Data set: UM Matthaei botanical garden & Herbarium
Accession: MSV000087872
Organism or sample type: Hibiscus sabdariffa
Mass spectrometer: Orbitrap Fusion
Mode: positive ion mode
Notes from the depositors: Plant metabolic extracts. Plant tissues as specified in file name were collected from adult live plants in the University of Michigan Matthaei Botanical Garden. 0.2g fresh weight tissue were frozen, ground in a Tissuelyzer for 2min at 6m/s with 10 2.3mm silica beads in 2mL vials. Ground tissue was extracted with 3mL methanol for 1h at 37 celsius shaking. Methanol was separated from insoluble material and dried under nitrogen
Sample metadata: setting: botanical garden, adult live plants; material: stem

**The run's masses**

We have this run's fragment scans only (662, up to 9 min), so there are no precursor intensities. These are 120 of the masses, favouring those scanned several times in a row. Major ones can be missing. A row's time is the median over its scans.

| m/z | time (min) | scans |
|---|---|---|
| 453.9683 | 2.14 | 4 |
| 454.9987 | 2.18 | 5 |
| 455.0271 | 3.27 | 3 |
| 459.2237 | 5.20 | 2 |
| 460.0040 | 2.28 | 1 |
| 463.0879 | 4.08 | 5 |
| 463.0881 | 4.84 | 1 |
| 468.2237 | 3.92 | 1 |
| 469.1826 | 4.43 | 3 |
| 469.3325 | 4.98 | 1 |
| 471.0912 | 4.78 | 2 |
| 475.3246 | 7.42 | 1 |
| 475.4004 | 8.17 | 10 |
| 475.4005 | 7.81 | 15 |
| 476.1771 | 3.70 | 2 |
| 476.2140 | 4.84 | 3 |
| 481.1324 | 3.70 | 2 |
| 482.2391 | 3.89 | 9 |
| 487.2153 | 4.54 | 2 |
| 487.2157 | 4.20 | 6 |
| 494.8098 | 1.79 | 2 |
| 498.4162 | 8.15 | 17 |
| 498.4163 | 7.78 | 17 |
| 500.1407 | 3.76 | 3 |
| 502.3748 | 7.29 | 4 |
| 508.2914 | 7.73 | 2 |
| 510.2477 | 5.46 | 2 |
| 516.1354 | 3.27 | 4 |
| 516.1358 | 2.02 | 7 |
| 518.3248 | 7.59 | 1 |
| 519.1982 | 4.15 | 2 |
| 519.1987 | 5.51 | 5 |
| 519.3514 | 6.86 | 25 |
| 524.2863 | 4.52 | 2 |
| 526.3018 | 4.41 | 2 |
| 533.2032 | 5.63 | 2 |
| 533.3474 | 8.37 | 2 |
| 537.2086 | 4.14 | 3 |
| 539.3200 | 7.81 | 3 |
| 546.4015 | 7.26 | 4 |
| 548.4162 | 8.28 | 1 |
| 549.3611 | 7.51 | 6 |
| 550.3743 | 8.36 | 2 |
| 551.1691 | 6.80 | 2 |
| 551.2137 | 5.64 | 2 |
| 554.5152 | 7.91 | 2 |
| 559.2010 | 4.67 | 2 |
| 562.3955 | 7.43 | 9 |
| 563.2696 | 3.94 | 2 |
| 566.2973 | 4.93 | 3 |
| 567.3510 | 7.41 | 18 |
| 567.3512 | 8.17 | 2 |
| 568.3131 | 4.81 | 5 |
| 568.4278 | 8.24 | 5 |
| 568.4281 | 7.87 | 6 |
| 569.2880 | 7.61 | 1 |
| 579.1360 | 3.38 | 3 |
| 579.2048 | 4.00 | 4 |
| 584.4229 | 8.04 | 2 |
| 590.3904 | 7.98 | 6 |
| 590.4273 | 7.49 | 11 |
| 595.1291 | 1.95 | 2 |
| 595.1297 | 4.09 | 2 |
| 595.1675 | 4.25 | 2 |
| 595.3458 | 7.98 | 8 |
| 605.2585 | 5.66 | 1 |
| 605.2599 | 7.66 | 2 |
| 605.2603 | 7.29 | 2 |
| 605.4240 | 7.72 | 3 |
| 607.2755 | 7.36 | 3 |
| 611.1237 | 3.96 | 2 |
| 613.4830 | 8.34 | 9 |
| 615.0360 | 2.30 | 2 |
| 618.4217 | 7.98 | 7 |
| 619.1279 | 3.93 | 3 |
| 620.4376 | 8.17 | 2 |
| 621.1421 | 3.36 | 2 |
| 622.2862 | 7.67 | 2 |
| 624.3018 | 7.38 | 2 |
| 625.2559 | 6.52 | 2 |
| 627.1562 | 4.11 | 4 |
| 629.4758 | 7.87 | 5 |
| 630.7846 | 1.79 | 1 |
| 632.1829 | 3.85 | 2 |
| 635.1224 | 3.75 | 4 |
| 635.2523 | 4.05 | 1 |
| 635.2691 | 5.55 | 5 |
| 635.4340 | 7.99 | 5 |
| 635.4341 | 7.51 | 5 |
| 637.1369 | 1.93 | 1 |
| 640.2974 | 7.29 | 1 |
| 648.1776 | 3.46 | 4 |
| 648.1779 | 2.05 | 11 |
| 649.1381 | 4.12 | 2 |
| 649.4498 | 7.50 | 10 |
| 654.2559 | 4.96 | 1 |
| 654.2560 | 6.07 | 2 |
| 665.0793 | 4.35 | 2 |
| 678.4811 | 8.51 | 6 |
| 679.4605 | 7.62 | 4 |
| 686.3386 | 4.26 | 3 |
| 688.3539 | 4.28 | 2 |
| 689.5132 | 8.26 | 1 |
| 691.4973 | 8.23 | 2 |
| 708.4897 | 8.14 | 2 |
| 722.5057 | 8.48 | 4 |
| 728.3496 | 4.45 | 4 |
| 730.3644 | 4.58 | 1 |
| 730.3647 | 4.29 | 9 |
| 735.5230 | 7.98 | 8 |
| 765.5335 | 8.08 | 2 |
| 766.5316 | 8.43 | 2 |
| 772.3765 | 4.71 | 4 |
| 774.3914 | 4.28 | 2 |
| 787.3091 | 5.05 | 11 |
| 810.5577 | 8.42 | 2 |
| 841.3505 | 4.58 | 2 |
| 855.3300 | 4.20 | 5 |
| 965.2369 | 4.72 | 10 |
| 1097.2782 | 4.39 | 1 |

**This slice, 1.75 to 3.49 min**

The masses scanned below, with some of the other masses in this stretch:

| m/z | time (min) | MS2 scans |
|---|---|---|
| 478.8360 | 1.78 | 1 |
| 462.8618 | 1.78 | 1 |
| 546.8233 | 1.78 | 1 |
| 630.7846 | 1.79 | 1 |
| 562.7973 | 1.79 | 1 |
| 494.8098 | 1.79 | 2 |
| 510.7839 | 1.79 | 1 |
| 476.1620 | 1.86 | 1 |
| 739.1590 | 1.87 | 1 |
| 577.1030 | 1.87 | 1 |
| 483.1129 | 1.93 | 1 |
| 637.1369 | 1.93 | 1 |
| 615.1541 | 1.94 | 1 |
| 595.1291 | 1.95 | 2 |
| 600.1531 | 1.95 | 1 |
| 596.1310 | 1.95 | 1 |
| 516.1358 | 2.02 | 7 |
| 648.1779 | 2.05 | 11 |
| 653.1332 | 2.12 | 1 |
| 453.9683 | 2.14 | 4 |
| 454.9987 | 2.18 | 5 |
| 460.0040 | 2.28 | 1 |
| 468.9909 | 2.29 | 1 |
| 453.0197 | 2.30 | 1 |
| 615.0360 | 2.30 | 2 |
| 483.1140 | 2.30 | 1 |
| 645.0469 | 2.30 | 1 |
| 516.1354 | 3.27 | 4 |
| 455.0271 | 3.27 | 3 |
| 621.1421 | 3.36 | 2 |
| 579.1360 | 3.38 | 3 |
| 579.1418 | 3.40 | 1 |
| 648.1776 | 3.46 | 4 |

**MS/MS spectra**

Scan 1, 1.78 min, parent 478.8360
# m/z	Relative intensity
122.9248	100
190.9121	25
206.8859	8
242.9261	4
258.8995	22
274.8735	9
Reads as inorganic or metal-containing ion.

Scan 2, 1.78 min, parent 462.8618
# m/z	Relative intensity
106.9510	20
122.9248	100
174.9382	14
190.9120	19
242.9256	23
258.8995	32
Reads as inorganic or metal-containing ion.

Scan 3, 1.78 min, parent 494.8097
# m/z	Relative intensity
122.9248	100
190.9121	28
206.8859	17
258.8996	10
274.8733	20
Reads as inorganic or metal-containing ion.

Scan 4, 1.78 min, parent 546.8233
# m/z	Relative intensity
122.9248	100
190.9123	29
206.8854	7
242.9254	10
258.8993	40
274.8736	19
Reads as inorganic or metal-containing ion.

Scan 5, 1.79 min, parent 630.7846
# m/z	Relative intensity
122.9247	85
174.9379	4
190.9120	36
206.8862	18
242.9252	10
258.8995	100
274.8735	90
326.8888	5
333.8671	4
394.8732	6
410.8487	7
Reads as inorganic or metal-containing ion.

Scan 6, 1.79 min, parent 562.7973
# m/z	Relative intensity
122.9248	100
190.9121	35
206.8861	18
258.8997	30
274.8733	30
Reads as inorganic or metal-containing ion.

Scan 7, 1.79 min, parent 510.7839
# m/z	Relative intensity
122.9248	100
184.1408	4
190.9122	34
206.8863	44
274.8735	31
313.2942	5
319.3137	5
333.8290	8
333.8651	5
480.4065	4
Reads as inorganic or metal-containing ion.

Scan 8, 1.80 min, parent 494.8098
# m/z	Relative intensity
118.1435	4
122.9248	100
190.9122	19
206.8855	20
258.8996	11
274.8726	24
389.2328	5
Reads as inorganic or metal-containing ion.

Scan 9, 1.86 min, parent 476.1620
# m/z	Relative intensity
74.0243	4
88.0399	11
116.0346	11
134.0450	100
Ion formula probably C16H30NO15+. This scan alone may not settle the call.

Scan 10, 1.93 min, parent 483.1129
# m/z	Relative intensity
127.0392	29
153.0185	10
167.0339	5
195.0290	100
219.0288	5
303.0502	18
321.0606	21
Ion C21H23O13+, likely [M+H]+ of C21H22O13; structure open.
Peak assignments: m/z 321.0606 C15H13O8+ | m/z 303.0502 C15H11O7+ | m/z 219.0288 C11H7O5+ | m/z 195.0290 C9H7O5+ | m/z 167.0339 C8H7O4+ | m/z 153.0185 C7H5O4+ | m/z 127.0392 C6H7O3+

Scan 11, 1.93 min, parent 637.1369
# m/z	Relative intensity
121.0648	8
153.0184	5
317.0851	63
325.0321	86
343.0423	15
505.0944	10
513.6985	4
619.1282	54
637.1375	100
Ion C26H30NaO17+, likely [M+Na]+ of C26H30O17; structure open.
Peak assignments: m/z 637.1375 precursor | m/z 619.1282 C26H28NaO16+ (loss of H2O) | m/z 505.0944 C21H22NaO13+ | m/z 343.0423 C15H12NaO8+ | m/z 325.0321 C15H10NaO7+ | m/z 317.0851 C11H18NaO9+ | m/z 153.0184 C7H5O4+ | m/z 121.0648 C8H9O+

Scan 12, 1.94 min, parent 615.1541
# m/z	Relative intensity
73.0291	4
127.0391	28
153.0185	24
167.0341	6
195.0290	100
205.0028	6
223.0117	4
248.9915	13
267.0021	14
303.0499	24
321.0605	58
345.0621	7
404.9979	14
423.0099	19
Comes out with scan 11, and the two masses fit one molecule, C26H30O17, as [M+Na]+ there and [M+H]+ here. So this ion is probably C26H31O17+.
Peak assignments: m/z 345.0621 C17H13O8+ | m/z 321.0605 C15H13O8+ | m/z 303.0499 C15H11O7+ | m/z 195.0290 C9H7O5+ | m/z 167.0341 C8H7O4+ | m/z 153.0185 C7H5O4+ | m/z 127.0391 C6H7O3+ | m/z 73.0291 C3H5O2+

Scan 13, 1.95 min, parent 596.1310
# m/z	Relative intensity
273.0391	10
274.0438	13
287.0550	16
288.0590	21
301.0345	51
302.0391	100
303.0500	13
Ion formula probably C26H27O16+. The selected precursor is its M+1 isotope peak.

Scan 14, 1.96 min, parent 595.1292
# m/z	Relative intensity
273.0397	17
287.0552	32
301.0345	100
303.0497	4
Ion formula probably C26H27O16+.
Peak assignments: m/z 303.0497 C15H11O7+ | m/z 301.0345 C15H9O7+ | m/z 287.0552 C15H11O6+ | m/z 273.0397 C14H9O6+

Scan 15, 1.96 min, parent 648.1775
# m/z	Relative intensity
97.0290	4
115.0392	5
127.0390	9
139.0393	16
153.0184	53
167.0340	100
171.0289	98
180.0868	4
Ion C26H34NO18+, likely [M+NH4]+ of C26H30O18; structure open. Class: Tannins.
Peak assignments: m/z 180.0868 C6H14NO5+ | m/z 171.0289 C7H7O5+ | m/z 167.0340 C8H7O4+ | m/z 153.0184 C7H5O4+ | m/z 139.0393 C7H7O3+ | m/z 127.0390 C6H7O3+ | m/z 115.0392 C5H7O3+ | m/z 97.0290 C5H5O2+

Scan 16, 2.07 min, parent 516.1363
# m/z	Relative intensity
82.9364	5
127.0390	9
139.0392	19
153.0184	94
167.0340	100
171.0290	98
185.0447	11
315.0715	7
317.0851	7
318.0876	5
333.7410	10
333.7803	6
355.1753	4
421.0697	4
Ion C21H26NO14+, likely [M+NH4]+ of C21H22O14; structure open.
Peak assignments: m/z 315.0715 C13H15O9+ | m/z 185.0447 C8H9O5+ | m/z 171.0290 C7H7O5+ | m/z 167.0340 C8H7O4+ | m/z 153.0184 C7H5O4+ | m/z 139.0392 C7H7O3+ | m/z 127.0390 C6H7O3+

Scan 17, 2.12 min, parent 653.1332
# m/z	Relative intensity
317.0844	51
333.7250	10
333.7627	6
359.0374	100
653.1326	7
Comes out with scan 15, and together they fit one molecule, C26H30O18, as [M+NH4]+ there and [M+Na]+ here. The ion is then C26H30NaO18+.
Peak assignments: m/z 653.1326 precursor | m/z 359.0374 C15H12NaO9+ | m/z 317.0844 C11H18NaO9+

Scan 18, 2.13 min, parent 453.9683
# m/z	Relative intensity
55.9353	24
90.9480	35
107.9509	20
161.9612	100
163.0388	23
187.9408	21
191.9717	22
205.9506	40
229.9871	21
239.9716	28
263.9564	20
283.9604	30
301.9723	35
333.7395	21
Reads as inorganic or metal-containing ion.

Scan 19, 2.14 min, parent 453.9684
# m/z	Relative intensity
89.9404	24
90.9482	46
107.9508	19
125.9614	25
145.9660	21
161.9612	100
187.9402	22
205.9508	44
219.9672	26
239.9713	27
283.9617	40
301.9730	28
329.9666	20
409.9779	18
Reads as inorganic or metal-containing ion.

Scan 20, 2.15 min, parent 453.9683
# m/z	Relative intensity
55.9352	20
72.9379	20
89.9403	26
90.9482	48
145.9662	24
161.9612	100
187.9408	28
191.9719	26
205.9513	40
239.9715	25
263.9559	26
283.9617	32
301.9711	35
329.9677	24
Reads as inorganic or metal-containing ion.

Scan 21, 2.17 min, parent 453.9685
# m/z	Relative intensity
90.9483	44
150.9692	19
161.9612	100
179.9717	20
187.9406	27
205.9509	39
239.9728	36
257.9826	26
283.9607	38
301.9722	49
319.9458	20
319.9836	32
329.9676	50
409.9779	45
Reads as inorganic or metal-containing ion.

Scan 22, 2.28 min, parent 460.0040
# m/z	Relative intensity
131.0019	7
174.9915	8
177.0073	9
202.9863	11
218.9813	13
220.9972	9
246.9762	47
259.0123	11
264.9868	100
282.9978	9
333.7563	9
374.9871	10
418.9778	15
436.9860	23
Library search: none. Tentative formulas, best first: C12H16NO14P2+ 0.17.

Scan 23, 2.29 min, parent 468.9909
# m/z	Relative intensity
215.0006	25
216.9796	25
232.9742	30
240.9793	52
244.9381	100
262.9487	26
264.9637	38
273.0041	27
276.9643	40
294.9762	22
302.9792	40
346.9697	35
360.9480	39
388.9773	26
Reads as inorganic or metal-containing ion.

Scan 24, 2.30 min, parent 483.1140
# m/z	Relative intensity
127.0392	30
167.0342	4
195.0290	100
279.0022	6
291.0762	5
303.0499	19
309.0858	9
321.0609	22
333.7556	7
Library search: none. No confident formula. Precursor loses C6H10O5 to 321.0609, C6H12O6 to 303.0499. Fragments with one fitting formula: 127.0392 C6H7O3+.

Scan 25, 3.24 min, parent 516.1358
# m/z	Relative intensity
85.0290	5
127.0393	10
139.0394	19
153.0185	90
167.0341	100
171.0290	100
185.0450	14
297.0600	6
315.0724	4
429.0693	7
Ion C21H26NO14+, likely [M+NH4]+ of C21H22O14; structure open.
Peak assignments: m/z 315.0724 C13H15O9+ | m/z 297.0600 C13H13O8+ | m/z 185.0450 C8H9O5+ | m/z 171.0290 C7H7O5+ | m/z 167.0341 C8H7O4+ | m/z 153.0185 C7H5O4+ | m/z 139.0394 C7H7O3+ | m/z 127.0393 C6H7O3+ | m/z 85.0290 C4H5O2+

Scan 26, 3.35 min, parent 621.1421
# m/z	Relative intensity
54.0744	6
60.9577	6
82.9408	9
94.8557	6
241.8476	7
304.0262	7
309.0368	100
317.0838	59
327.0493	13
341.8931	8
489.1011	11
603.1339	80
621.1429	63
Ion C26H30NaO16+, likely [M+Na]+ of C26H30O16; structure open.
Peak assignments: m/z 621.1429 precursor | m/z 603.1339 C26H28NaO15+ (loss of H2O) | m/z 489.1011 C21H22NaO12+ | m/z 317.0838 C11H18NaO9+ | m/z 309.0368 C15H10NaO6+

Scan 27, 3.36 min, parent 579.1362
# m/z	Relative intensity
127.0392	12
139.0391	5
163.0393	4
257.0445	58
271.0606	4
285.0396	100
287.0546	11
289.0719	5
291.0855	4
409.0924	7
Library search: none. Tentative formulas, best first: C26H27O15+ 0.73. The first would be C26H26O15 as [M+H]+. Under C26H27O15+: fragments: 409.0924 C22H17O8+, 291.0855 C15H15O6+, 289.0719 C15H13O6+, 287.0546 C15H11O6+, 285.0396 C15H9O6+, 271.0606 C15H11O5+, 257.0445 C14H9O5+, 163.0393 C9H7O3+, 139.0391 C7H7O3+, 127.0392 C6H7O3+.

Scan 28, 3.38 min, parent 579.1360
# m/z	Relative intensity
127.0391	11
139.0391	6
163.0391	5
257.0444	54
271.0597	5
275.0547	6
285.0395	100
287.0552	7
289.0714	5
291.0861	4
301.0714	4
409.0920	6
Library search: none. Tentative formulas, best first: C26H27O15+ 0.67. The first would be C26H26O15 as [M+H]+. Under C26H27O15+: fragment formulas: 409.0920 C22H17O8+, 301.0714 C16H13O6+, 291.0861 C15H15O6+, 289.0714 C15H13O6+, 287.0552 C15H11O6+, 285.0395 C15H9O6+, 275.0547 C14H11O6+, 271.0597 C15H11O5+, 257.0444 C14H9O5+, 163.0391 C9H7O3+, 139.0391 C7H7O3+, 127.0391 C6H7O3+.

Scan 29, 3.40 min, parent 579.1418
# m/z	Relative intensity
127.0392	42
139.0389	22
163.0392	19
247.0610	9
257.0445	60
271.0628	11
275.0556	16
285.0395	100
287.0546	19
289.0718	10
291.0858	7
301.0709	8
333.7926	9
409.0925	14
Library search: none. Tentative formulas, best first: C20H27N4O16+ 0.14. Fragments with one fitting formula: 127.0392 C6H7O3+.

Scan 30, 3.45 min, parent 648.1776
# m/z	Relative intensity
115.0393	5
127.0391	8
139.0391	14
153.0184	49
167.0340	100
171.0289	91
Ion C26H34NO18+, likely [M+NH4]+ of C26H30O18; structure open.
Peak assignments: m/z 171.0289 C7H7O5+ | m/z 167.0340 C8H7O4+ | m/z 153.0184 C7H5O4+ | m/z 139.0391 C7H7O3+ | m/z 127.0391 C6H7O3+ | m/z 115.0393 C5H7O3+

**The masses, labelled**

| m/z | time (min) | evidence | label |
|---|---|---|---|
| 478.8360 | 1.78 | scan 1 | probably an inorganic or metal-containing ion |
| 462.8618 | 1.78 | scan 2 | probably an inorganic or metal-containing ion |
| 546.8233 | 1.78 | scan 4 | probably an inorganic or metal-containing ion |
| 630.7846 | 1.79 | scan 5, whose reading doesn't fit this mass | unknown |
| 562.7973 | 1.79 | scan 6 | probably an inorganic or metal-containing ion |
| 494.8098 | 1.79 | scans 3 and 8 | probably an inorganic or metal-containing ion |
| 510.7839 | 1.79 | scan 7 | probably an inorganic or metal-containing ion |
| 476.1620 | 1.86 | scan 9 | tentatively C16H30NO15+ |
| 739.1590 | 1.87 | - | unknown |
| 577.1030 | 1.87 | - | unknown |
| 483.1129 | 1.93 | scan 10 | probably C21H22O13 [M+H]+ |
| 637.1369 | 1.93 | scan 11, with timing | probably [M+Na]+ of the molecule that gives 615.1541 (C26H30O17) |
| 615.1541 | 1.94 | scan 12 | probably C26H30O17 [M+H]+ |
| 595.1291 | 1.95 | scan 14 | tentatively C26H27O16+ |
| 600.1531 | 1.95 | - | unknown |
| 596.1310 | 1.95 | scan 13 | perhaps an isotope peak of C26H27O16+ |
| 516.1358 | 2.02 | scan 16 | probably C21H22O14 [M+NH4]+ |
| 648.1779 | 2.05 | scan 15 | probably C26H30O18 [M+NH4]+ |
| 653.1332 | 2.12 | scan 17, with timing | probably [M+Na]+ of the molecule that gives 648.1779 (C26H30O18) |
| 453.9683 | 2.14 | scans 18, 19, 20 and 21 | probably an inorganic or metal-containing ion |
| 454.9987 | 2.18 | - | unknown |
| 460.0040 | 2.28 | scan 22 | unknown |
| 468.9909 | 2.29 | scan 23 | probably an inorganic or metal-containing ion |
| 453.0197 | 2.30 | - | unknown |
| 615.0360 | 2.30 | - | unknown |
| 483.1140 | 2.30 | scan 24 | unknown |
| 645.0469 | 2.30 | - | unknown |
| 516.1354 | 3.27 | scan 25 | probably C21H22O14 [M+NH4]+ |
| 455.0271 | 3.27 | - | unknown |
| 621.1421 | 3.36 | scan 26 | probably C26H30O16 [M+Na]+ |
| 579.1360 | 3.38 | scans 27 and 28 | unknown |
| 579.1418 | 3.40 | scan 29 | unknown |
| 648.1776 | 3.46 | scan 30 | probably C26H30O18 [M+NH4]+ |

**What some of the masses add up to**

- At 1.94 min, 2 masses probably come from one molecule, C26H30O17: 615.1541 [M+H]+ and 637.1369 [M+Na]+.
- At 2.05 min, 2 masses probably come from one molecule, C26H30O18: 648.1779 [M+NH4]+ and 653.1332 [M+Na]+.